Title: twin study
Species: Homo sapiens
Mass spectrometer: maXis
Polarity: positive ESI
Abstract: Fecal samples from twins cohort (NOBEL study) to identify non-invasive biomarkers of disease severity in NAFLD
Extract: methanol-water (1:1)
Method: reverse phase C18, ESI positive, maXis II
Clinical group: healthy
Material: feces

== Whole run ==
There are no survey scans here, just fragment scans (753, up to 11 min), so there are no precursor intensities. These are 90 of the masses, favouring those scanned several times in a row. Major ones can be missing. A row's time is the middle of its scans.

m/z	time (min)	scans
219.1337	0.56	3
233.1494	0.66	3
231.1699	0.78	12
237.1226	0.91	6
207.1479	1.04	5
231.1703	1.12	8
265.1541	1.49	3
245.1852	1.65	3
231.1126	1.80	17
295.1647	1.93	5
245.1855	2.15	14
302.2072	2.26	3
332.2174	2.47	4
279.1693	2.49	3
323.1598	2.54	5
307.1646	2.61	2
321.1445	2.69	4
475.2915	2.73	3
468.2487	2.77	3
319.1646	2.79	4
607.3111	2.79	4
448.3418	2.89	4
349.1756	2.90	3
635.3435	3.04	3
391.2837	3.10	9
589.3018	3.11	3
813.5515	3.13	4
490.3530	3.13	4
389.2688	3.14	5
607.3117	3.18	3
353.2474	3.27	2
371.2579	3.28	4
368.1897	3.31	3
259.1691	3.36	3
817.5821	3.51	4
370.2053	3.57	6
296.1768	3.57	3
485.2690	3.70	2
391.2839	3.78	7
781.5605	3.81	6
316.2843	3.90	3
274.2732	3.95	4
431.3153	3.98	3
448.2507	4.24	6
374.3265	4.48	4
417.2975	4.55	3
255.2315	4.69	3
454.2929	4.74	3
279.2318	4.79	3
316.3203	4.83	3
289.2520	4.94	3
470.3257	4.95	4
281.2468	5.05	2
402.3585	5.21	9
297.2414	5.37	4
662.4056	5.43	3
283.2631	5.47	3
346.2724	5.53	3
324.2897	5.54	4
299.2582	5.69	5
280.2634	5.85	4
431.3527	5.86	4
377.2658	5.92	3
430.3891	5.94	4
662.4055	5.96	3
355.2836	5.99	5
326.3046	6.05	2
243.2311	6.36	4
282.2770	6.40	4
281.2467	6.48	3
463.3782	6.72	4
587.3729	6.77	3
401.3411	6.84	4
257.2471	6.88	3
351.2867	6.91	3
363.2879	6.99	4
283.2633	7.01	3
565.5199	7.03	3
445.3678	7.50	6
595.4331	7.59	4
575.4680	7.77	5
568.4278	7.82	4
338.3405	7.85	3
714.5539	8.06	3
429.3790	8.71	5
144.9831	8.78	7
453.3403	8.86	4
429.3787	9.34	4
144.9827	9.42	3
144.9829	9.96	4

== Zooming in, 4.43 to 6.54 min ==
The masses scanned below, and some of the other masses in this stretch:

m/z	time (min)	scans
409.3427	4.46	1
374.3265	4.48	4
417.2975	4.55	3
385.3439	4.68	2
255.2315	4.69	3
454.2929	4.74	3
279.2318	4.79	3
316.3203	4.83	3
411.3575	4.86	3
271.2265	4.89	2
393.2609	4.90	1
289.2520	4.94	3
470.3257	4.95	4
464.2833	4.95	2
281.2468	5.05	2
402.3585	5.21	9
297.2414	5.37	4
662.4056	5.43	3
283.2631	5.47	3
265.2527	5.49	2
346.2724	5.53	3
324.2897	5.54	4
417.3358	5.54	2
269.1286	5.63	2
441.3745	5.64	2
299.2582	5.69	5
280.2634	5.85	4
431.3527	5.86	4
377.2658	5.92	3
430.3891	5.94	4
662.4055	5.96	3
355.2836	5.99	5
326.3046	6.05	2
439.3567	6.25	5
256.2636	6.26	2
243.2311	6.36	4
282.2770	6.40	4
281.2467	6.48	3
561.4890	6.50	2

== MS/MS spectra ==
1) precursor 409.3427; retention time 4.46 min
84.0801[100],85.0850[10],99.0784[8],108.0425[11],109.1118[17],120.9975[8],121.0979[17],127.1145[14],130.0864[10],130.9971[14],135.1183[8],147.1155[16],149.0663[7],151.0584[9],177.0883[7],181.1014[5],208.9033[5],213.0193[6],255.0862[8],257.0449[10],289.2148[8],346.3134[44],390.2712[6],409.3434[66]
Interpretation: Ion C24H45N2O3+, likely [M+H]+ of C24H44N2O3; structure open.
Fragment ions: 84.0801 C5H10N+ | 130.0864 C6H12NO2+ | 147.1155 C11H15+ | 181.1014 C14H13+ | 409.3434 C24H45N2O3+ (precursor)

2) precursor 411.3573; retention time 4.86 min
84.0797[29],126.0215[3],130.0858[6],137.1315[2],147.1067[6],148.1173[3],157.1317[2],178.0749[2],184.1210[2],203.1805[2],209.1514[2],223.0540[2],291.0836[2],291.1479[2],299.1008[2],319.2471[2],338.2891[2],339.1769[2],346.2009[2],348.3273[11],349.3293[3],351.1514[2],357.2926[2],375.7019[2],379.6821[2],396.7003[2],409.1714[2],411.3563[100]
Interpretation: Ion C24H47N2O3+, likely [M+H]+ of C24H46N2O3; structure open.
Fragment ions: 84.0797 C5H10N+ | 130.0858 C6H12NO2+ | 137.1315 C10H17+ | 411.3563 C24H47N2O3+ (precursor)

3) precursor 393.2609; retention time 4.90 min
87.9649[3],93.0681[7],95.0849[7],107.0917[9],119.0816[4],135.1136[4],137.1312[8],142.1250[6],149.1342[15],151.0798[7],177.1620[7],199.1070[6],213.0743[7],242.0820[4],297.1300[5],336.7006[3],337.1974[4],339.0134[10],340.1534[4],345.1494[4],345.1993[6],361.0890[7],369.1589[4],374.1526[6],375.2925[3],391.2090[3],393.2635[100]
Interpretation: Mass differences fit C4H8 to 337.1974. Small ions: 137.1312 C10H17+, 95.0849 C7H11+. No formula scored well. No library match.

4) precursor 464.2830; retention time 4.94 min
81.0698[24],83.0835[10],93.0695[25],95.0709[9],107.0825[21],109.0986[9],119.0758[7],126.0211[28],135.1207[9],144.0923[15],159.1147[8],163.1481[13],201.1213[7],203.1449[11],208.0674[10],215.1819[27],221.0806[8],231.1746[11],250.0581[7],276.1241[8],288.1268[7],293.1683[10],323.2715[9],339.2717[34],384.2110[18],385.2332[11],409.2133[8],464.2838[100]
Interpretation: Tentative composition C26H42NO4S+.
Fragment ions: 81.0698 C6H9+ | 93.0695 C7H9+ | 126.0211 C2H8NO3S+ | 144.0923 C11H12+• | 163.1481 C12H19+ | 203.1449 C11H23OS+ | 215.1819 C13H27S+ | 221.0806 C12H13O4+ | 231.1746 C16H23O+ | 276.1241 C12H22NO4S+ | 288.1268 C13H22NO4S+ | 323.2715 C24H35+ | 339.2717 C21H39OS+ | 384.2110 C24H32O2S+• | 464.2838 C26H42NO4S+ (precursor)

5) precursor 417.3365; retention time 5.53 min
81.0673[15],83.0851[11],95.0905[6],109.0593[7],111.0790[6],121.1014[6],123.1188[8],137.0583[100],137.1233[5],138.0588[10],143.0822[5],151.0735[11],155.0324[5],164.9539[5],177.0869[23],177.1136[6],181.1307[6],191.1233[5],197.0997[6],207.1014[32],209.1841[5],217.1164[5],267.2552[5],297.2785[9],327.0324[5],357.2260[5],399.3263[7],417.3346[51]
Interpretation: Ion formula C27H45O3+; adduct and structure open.
Fragment ions: 83.0851 C6H11+ | 121.1014 C9H13+ | 137.0583 C8H9O2+ | 207.1014 C12H15O3+ | 297.2785 C19H37O2+ | 399.3263 C27H43O2+ (loss of H2O) | 417.3346 C27H45O3+ (precursor)

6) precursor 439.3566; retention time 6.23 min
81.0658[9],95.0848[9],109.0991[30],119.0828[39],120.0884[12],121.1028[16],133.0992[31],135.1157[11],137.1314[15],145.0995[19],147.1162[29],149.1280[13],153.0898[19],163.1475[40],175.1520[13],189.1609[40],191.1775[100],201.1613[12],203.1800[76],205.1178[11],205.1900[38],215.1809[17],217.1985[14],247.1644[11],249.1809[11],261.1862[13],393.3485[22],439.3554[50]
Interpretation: Ion formula C30H47O2+; adduct and structure open. Much of the strong signal is not assigned to this ion.

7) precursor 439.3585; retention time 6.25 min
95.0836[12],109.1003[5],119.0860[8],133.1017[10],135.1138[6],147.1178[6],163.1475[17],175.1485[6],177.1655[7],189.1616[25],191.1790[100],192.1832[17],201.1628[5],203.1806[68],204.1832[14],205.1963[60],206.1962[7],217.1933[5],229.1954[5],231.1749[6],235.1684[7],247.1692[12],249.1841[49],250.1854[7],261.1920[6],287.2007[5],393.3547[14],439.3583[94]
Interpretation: Ion formula C30H47O2+; adduct and structure open. This scan alone may not settle the call.

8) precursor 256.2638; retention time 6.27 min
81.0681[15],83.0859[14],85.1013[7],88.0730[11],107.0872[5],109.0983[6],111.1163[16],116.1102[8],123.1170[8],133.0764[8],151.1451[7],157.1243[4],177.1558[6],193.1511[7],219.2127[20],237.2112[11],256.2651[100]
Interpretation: Small ions: 111.1163 C8H15+, 85.1013 C6H13+, 83.0859 C6H11+. No formula scored well. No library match.

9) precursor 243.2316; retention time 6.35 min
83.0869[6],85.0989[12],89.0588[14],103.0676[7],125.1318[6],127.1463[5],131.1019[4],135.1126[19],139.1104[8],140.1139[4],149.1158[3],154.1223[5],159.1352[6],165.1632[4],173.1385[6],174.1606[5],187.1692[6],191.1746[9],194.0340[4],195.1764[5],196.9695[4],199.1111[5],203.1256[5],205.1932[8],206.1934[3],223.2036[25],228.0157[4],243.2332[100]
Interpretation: Mass differences fit C4H8 to 187.1692. Small ions: 125.1318 C9H17+, 89.0588 C4H9O2+. Possible markers: 89.0588 (polyethylene glycol unit). No formula scored well. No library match.

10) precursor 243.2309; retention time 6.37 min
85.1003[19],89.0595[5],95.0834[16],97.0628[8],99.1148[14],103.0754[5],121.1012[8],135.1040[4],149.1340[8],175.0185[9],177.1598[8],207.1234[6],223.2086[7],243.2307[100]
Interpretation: Ion C15H31O2+, likely [M+H]+ of C15H30O2; structure open.

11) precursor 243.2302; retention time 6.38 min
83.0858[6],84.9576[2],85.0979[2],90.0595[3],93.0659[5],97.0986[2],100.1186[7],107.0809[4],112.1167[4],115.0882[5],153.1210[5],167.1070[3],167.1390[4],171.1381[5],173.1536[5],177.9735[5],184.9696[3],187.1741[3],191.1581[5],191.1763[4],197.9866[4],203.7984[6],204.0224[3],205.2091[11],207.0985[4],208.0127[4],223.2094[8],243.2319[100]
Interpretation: Tentative composition C15H31O2+. This scan alone may not settle the call.

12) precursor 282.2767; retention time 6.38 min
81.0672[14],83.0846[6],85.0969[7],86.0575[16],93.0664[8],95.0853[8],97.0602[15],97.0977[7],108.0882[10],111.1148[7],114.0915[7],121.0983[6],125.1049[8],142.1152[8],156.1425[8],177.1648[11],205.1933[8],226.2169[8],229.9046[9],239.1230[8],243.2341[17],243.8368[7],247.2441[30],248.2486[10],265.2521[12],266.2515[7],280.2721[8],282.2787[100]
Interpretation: Small ions: 83.0846 C6H11+. No formula scored well. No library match.

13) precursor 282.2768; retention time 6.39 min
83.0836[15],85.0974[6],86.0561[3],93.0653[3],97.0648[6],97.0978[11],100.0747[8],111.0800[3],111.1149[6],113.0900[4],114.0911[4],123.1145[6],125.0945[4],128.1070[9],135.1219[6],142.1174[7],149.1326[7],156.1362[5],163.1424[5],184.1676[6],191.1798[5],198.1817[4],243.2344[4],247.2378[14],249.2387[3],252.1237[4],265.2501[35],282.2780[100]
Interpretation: Ion formula C18H36NO+; adduct and structure open. This scan alone may not settle the call.

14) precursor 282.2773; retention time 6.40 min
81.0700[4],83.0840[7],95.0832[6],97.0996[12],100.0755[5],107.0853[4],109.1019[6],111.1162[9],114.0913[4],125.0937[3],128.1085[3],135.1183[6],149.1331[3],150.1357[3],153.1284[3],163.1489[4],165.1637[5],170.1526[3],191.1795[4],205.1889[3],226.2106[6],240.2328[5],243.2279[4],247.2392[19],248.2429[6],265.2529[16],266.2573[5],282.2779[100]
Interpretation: Ion formula C18H36NO+; adduct and structure open.

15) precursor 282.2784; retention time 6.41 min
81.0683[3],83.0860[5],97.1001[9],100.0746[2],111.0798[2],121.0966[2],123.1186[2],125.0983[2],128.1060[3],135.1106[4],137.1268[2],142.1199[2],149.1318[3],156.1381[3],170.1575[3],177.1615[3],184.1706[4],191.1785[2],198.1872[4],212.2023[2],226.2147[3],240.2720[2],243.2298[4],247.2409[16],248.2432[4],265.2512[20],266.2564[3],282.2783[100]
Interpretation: Ion C18H36NO+, likely [M+H]+ of C18H35NO; structure open. Likely class: Fatty Acyls. This scan alone may not settle the call.
Fragment ions: 83.0860 C6H11+ | 97.1001 C7H13+ | 100.0746 C5H10NO+ | 111.0798 C7H11O+ | 128.1060 C7H14NO+ | 149.1318 C11H17+ | 156.1381 C9H18NO+ | 226.2147 C14H28NO+ (loss of C4H8) | 247.2409 C18H31+ (loss of H2O + NH3) | 265.2512 C18H33O+ (loss of NH3) | 282.2783 C18H36NO+ (precursor)

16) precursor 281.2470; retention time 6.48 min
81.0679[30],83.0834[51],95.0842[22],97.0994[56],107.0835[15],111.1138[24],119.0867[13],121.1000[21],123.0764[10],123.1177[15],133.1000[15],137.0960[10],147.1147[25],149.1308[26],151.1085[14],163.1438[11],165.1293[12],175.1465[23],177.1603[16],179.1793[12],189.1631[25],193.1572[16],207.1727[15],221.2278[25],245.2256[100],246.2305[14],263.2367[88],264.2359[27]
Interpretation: Ion formula C18H33O2+; adduct and structure open. This scan alone may not settle the call. Much of the strong signal is not assigned to this ion.

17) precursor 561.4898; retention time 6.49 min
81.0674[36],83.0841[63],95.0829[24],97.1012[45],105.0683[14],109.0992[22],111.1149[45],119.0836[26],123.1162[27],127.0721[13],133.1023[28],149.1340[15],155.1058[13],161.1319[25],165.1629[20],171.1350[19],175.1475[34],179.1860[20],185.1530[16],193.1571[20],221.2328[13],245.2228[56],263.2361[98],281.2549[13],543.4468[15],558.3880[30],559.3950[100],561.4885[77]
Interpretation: Tentative composition C36H65O4+. This scan alone may not settle the call.

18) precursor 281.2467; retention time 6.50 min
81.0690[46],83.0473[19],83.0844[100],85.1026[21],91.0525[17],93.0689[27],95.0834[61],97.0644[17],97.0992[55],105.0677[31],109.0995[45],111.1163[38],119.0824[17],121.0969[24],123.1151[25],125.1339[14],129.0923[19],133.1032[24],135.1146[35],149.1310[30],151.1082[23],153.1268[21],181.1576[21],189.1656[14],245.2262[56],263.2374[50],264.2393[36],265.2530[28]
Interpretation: Ion formula C18H33O2+; adduct and structure open. This scan alone may not settle the call. Much of the strong signal is not assigned to this ion.

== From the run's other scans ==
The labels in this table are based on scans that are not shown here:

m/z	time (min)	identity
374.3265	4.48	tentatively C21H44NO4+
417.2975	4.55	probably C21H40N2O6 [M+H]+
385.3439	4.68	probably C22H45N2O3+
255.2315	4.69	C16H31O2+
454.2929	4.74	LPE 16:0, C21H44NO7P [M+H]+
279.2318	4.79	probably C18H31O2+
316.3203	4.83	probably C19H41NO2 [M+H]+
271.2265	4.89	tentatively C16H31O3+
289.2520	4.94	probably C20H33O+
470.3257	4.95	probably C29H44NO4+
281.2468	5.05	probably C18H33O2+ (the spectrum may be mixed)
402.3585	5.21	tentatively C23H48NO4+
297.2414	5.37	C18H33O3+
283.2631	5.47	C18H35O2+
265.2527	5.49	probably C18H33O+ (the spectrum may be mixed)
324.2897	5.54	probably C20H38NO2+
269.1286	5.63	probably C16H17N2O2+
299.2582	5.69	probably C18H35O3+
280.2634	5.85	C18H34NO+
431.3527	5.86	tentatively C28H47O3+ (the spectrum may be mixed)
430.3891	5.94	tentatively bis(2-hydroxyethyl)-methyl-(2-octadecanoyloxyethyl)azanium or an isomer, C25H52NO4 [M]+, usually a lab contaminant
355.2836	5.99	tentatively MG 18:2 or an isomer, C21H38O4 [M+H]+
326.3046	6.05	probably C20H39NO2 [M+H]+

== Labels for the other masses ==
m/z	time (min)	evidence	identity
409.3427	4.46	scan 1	probably C24H44N2O3 [M+H]+
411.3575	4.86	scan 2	probably C24H46N2O3 [M+H]+
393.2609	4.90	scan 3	not assigned
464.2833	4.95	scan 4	tentatively C26H42NO4S+
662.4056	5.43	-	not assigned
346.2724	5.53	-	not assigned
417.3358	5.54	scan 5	C27H45O3+
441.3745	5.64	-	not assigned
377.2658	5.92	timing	probably [M+Na]+ of the molecule that gives 355.2836 (tentatively MG 18:2 or an isomer)
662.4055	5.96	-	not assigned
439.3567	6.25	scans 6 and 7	probably C30H47O2+ (the spectrum may be mixed)
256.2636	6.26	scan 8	not assigned
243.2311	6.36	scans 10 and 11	probably C15H30O2 [M+H]+
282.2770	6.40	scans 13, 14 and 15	probably C18H35NO [M+H]+
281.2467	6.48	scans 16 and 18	probably C18H33O2+ (the spectrum may be mixed)
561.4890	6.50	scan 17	tentatively C36H65O4+

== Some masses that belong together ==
- At 5.99 min, 2 masses probably come from one molecule, tentatively MG 18:2 or an isomer (C21H38O4): 355.2836 [M+H]+ and 377.2658 [M+Na]+.